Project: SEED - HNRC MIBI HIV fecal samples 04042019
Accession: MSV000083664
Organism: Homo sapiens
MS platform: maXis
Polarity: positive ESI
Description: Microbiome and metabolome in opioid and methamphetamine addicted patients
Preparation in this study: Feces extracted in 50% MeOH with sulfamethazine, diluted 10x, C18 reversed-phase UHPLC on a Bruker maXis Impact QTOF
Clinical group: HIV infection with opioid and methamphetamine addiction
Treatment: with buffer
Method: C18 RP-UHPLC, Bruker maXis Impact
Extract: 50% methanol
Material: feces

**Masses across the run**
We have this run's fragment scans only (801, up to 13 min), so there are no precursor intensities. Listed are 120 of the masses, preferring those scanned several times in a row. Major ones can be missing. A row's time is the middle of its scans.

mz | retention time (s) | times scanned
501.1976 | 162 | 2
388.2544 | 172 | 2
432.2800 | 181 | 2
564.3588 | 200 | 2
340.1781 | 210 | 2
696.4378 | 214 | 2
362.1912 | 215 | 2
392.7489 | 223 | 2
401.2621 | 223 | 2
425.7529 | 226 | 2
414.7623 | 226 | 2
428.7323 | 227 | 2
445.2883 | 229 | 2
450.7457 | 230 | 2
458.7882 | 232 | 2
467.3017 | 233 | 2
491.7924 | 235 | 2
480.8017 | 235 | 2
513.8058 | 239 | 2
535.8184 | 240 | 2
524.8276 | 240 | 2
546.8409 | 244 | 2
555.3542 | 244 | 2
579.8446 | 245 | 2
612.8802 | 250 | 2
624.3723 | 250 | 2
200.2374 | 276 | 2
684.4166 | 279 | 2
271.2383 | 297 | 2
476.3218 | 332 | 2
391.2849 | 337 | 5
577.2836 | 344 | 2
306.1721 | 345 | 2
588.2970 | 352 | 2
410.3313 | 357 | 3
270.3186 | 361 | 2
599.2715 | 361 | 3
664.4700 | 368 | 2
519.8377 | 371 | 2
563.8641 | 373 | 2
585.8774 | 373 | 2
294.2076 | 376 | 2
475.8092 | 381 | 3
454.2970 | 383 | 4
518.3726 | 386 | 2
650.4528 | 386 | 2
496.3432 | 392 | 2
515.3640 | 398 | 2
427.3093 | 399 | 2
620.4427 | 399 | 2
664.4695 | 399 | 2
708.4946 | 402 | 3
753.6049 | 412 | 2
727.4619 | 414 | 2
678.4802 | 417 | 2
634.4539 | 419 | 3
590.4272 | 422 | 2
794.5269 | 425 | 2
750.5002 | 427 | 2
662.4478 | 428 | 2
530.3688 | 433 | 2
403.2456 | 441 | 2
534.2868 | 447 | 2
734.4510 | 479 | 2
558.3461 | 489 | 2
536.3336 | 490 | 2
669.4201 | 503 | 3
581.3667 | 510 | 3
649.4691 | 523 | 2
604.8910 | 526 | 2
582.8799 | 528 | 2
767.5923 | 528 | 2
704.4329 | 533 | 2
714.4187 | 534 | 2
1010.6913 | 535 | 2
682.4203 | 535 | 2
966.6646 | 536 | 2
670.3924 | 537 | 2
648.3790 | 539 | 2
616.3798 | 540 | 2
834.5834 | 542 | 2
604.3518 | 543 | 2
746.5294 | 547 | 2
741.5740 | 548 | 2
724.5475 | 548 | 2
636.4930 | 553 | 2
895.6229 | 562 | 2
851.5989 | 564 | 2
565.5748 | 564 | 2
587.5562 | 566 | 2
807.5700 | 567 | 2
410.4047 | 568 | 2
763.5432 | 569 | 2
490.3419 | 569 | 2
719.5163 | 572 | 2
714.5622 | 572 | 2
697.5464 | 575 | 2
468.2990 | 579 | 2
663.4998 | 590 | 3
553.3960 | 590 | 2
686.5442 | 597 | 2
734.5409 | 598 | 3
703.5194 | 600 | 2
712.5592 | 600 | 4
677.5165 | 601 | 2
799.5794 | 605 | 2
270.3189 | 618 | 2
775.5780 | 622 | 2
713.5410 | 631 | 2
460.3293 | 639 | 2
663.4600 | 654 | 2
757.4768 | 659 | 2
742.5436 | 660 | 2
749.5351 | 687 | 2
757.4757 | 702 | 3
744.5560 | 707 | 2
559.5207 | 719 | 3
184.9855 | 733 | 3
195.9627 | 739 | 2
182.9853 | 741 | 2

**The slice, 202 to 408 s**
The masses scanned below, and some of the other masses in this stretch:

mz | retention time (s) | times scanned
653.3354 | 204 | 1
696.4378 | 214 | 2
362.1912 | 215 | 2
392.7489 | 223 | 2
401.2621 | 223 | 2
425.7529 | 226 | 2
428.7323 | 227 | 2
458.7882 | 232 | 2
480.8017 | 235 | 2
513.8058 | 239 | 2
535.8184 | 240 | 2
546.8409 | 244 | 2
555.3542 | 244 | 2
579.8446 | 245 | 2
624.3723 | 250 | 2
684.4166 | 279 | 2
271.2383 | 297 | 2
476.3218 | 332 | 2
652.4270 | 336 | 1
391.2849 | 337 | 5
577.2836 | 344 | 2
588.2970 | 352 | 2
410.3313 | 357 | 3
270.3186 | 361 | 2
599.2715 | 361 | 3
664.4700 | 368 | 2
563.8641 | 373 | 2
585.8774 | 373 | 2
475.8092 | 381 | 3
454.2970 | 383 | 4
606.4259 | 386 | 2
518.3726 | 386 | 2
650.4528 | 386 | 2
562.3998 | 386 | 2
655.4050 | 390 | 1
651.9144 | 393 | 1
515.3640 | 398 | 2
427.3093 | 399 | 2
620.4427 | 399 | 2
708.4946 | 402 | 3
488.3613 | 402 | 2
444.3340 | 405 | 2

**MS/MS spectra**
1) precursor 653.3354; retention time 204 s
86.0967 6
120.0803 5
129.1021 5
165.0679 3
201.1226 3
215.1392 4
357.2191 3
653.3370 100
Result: Formula only (level 4): C36H41FN8O3, [M+H]+.
Peak assignments:
m/z 86.0967 C5H12N+
m/z 120.0803 C8H10N+
m/z 129.1021 C6H13N2O+
m/z 165.0679 C5H10FN2O3+
m/z 215.1392 C10H19N2O3+
m/z 653.3370 C36H42FN8O3+ precursor

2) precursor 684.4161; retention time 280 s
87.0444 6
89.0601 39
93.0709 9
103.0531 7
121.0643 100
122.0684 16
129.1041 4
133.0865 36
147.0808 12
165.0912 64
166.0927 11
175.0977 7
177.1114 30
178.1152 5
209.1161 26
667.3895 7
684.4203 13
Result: Tentatively OCCOCCOCCOCCOCCOCCOCCOCCOCCOCCOCCOCCOCCOc1ccccc1 (C32H58O14, [M+NH4]+).
Peak assignments:
m/z 87.0444 C4H7O2+
m/z 89.0601 C4H9O2+
m/z 93.0709 C7H9+
m/z 121.0643 C8H9O+
m/z 147.0808 C10H11O+
m/z 165.0912 C10H13O2+
m/z 175.0977 C8H15O4+
m/z 667.3895 C32H59O14+ loss of NH3
m/z 684.4203 C32H62NO14+ precursor
Possible structures for C32H58O14 [M+NH4]+ (probability):
OCCOCCOCCOCCOCCOCCOCCOCCOCCOCCOCCOCCOCCOc1ccccc1: 0.59
not listed: 0.41

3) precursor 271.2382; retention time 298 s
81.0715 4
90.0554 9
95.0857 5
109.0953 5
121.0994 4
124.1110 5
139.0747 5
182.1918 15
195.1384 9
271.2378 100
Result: Tentative composition C15H31N2O2+. This scan alone may not settle the call.

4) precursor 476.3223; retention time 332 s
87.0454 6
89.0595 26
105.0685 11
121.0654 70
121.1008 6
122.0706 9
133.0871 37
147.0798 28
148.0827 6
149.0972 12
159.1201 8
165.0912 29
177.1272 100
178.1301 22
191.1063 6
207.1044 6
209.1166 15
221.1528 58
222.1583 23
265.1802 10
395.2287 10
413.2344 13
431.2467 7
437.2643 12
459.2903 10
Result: Likely formula C24H42O8 ([M+NH4]+, ion C24H46NO8+). This scan alone may not settle the call.
Peak assignments:
m/z 89.0595 C4H9O2+
m/z 121.0654 C8H9O+
m/z 121.1008 C9H13+
m/z 147.0798 C10H11O+
m/z 149.0972 C10H13O+
m/z 165.0912 C10H13O2+
m/z 177.1272 C12H17O+
m/z 191.1063 C12H15O2+
Possible structures for C24H42O8 [M+NH4]+ (probability):
CC(C)(C)c1ccc(OCCOCCOCCOCCOCCOCCOCCO)cc1 (in silico): 0.15
not listed: 0.85

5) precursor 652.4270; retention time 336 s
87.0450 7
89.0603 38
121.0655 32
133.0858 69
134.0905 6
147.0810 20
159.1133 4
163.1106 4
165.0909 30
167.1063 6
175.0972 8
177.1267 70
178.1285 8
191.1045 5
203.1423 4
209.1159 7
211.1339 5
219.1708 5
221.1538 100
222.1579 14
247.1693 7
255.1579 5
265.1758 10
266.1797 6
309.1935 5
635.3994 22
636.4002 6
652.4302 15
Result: Likely formula C32H58O12 ([M+NH4]+, ion C32H62NO12+). Class: Benzene and substituted derivatives.
Peak assignments:
m/z 87.0450 C4H7O2+
m/z 89.0603 C4H9O2+
m/z 121.0655 C8H9O+
m/z 147.0810 C10H11O+
m/z 165.0909 C10H13O2+
m/z 167.1063 C10H15O2+
m/z 175.0972 C8H15O4+
m/z 211.1339 C12H19O3+
m/z 221.1538 C14H21O2+
m/z 247.1693 C16H23O2+
m/z 635.3994 C32H59O12+ loss of NH3
m/z 652.4302 C32H62NO12+ precursor
Possible structures for C32H58O12 [M+NH4]+ (probability):
CC(C)(C)c1ccc(OCCOCCOCCOCCOCCOCCOCCOCCOCCOCCOCCO)cc1 (in silico): 0.22
not listed: 0.78

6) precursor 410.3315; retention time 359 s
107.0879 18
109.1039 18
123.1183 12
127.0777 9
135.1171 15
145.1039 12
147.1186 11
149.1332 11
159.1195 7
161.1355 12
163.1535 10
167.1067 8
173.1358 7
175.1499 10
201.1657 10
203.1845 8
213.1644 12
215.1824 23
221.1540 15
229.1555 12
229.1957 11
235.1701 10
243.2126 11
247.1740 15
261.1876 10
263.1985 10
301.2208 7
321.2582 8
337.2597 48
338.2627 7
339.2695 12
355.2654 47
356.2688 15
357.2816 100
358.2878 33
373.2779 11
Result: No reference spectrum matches. No confident formula. Small ions: 149.1332 C11H17+, 135.1171 C10H15+.

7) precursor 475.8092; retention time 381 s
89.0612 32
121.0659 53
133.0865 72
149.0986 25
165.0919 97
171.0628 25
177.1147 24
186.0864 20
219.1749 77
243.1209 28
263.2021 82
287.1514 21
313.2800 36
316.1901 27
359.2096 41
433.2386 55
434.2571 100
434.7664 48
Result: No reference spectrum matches. No confident formula. Small ions: 165.0919 C10H13O2+.

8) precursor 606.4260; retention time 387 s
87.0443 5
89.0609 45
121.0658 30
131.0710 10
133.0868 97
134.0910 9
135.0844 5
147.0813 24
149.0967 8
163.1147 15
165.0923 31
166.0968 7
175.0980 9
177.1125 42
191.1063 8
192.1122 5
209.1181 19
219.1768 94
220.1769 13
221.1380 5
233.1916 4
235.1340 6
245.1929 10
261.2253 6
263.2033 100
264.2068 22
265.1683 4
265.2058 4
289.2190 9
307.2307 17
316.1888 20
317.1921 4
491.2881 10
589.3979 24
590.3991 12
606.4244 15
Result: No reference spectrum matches. No confident formula. Small ions: 149.0967 C10H13O+, 131.0710 C6H11O3+.

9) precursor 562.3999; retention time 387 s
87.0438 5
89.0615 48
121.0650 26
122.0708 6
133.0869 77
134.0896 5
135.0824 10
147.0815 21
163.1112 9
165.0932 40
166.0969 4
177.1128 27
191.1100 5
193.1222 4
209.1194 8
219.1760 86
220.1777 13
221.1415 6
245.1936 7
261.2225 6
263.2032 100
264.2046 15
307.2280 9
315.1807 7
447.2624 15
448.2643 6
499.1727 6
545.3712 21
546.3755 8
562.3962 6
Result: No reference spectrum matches. No confident formula. Small ions: 121.0650 C8H9O+, 87.0438 C4H7O2+.

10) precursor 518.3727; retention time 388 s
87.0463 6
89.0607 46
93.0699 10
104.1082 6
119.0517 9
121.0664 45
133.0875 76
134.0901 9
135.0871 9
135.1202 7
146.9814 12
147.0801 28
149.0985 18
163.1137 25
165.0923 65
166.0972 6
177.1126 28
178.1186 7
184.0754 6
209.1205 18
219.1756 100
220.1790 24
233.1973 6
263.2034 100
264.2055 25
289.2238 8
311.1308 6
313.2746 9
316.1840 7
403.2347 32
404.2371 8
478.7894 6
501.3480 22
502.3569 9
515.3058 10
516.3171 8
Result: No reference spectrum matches. No confident formula. Precursor loses NH3 to 501.3480. Small ions: 93.0699 C7H9+.

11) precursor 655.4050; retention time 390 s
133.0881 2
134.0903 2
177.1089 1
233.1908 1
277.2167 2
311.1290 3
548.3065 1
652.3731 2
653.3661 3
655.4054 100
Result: Tentative composition C33H60NaO11+. This ion alone may not settle the call.

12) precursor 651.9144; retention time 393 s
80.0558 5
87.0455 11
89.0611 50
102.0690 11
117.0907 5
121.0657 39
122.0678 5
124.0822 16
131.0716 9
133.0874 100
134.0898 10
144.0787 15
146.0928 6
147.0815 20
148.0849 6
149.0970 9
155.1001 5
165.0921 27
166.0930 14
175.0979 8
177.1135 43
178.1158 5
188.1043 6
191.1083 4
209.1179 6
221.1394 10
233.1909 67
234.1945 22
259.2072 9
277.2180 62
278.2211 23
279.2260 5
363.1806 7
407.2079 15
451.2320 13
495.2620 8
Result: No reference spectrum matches. No confident formula. Small ions: 149.0970 C10H13O+, 146.0928 C5H12N3O2+, 121.0657 C8H9O+.

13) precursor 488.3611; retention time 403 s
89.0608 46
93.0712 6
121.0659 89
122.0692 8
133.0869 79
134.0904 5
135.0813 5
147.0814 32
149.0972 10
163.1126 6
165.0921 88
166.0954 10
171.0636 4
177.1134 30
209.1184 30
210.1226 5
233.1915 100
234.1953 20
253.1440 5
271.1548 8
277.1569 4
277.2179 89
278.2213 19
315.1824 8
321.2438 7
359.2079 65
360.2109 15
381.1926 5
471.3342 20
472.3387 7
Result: Composition C26H50NO7+; not identified further. Class: Benzene and substituted derivatives.
Peak assignments:
m/z 121.0659 C8H9O+
m/z 135.0813 C9H11O+
m/z 147.0814 C10H11O+
m/z 149.0972 C10H13O+
m/z 163.1126 C11H15O+
m/z 165.0921 C10H13O2+
m/z 209.1184 C12H17O3+
m/z 253.1440 C14H21O4+
m/z 271.1548 C14H23O5+
m/z 359.2079 C18H31O7+
m/z 471.3342 C26H47O7+ loss of NH3

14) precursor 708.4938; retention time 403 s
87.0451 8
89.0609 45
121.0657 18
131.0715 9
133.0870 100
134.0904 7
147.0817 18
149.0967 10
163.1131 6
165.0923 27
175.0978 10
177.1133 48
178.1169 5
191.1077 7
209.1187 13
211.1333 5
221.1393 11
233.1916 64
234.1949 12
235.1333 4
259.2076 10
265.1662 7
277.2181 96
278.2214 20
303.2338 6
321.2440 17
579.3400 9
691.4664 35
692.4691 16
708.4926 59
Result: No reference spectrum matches. No confident formula. Precursor loses NH3 to 691.4664. Small ions: 149.0967 C10H13O+, 121.0657 C8H9O+.

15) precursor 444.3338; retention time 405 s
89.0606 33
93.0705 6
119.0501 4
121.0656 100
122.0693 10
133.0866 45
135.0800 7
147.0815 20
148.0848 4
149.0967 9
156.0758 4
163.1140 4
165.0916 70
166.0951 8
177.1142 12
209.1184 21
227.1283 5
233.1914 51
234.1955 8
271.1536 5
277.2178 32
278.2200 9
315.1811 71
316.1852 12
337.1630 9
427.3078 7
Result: Tentatively CC(C)(C)CC(C)(C)c1ccc(OCCOCCOCCOCCOCCO)cc1 (C24H42O6, [M+NH4]+). Class: Benzene and substituted derivatives.
Peak assignments:
m/z 93.0705 C7H9+
m/z 119.0501 C8H7O+
m/z 121.0656 C8H9O+
m/z 135.0800 C9H11O+
m/z 147.0815 C10H11O+
m/z 149.0967 C10H13O+
m/z 165.0916 C10H13O2+
m/z 209.1184 C12H17O3+
m/z 227.1283 C12H19O4+
m/z 233.1914 C16H25O+
m/z 271.1536 C14H23O5+
m/z 315.1811 C16H27O6+
m/z 427.3078 C24H43O6+ loss of NH3
Possible structures for C24H42O6 [M+NH4]+ (probability):
CC(C)(C)CC(C)(C)c1ccc(OCCOCCOCCOCCOCCO)cc1: 0.68
CCCCCC(C)(C)c1ccc(OCCOCCOCCOCCOCCO)cc1: 0.04
not listed: 0.28

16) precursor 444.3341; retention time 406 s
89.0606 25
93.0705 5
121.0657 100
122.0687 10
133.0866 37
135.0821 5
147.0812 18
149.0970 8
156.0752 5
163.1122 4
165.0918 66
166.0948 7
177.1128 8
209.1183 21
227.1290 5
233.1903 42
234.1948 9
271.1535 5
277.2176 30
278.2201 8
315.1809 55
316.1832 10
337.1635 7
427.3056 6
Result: Tentatively CC(C)(C)CC(C)(C)c1ccc(OCCOCCOCCOCCOCCO)cc1 (C24H42O6, [M+NH4]+).
Peak assignments:
m/z 93.0705 C7H9+
m/z 121.0657 C8H9O+
m/z 147.0812 C10H11O+
m/z 149.0970 C10H13O+
m/z 163.1122 C11H15O+
m/z 165.0918 C10H13O2+
m/z 209.1183 C12H17O3+
m/z 227.1290 C12H19O4+
m/z 233.1903 C16H25O+
m/z 271.1535 C14H23O5+
m/z 315.1809 C16H27O6+
m/z 427.3056 C24H43O6+ loss of NH3
Possible structures for C24H42O6 [M+NH4]+ (probability):
CC(C)(C)CC(C)(C)c1ccc(OCCOCCOCCOCCOCCO)cc1: 0.68
CCCCCC(C)(C)c1ccc(OCCOCCOCCOCCOCCO)cc1: 0.04
not listed: 0.28

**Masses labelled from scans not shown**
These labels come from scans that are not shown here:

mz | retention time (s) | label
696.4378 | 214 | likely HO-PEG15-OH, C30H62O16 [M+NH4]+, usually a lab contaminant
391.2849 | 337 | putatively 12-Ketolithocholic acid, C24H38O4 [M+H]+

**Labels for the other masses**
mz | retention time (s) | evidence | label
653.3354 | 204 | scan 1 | probably C36H41FN8O3 [M+H]+
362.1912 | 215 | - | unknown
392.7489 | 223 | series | probably an ethoxylated polymer, one of a series with steps of C2H4O
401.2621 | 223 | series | probably an ethoxylated polymer, one of a series with steps of C2H4O
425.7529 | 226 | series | probably an ethoxylated polymer, one of a series with steps of C2H4O
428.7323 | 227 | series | probably an ethoxylated polymer, one of a series with steps of C2H4O
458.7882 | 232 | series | probably an ethoxylated polymer, one of a series with steps of C2H4O
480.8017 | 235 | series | probably an ethoxylated polymer, one of a series with steps of C2H4O
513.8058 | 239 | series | probably an ethoxylated polymer, one of a series with steps of C2H4O
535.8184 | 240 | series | probably an ethoxylated polymer, one of a series with steps of C2H4O
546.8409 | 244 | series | probably an ethoxylated polymer, one of a series with steps of C2H4O
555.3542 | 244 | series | probably an ethoxylated polymer, one of a series with steps of C2H4O
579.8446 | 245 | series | probably an ethoxylated polymer, one of a series with steps of C2H4O
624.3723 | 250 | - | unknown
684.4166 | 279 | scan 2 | tentatively OCCOCCOCCOCCOCCOCCOCCOCCOCCOCCOCCOCCOCCOc1ccccc1, C32H58O14 [M+NH4]+, usually a lab contaminant
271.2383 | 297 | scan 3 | tentatively C15H31N2O2+
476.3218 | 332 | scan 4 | probably C24H42O8 [M+NH4]+, in a PEG-type series, so probably a contaminant
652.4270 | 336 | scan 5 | probably C32H58O12 [M+NH4]+, in a PEG-type series, so probably a contaminant
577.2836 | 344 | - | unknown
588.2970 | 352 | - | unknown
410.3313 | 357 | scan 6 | unknown
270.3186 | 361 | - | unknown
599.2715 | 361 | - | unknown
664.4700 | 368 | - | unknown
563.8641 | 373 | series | probably an ethoxylated polymer, one of a series with steps of C2H4O
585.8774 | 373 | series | probably an ethoxylated polymer, one of a series with steps of C2H4O
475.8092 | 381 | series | probably an ethoxylated polymer, one of a series with steps of C2H4O
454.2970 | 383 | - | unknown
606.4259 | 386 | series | probably an ethoxylated polymer, one of a series with steps of C2H4O
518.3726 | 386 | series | probably an ethoxylated polymer, one of a series with steps of C2H4O
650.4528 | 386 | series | probably an ethoxylated polymer, one of a series with steps of C2H4O
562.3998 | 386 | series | probably an ethoxylated polymer, one of a series with steps of C2H4O
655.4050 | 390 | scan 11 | tentatively C33H60NaO11+
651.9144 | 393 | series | probably an ethoxylated polymer, one of a series with steps of C2H4O
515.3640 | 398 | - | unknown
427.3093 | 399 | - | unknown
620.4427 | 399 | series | probably an ethoxylated polymer, one of a series with steps of C2H4O
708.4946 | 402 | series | probably an ethoxylated polymer, one of a series with steps of C2H4O
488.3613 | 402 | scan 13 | C26H50NO7+, in a PEG-type series, so probably a contaminant
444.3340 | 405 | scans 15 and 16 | tentatively CC(C)(C)CC(C)(C)c1ccc(OCCOCCOCCOCCOCCO)cc1, C24H42O6 [M+NH4]+, usually a lab contaminant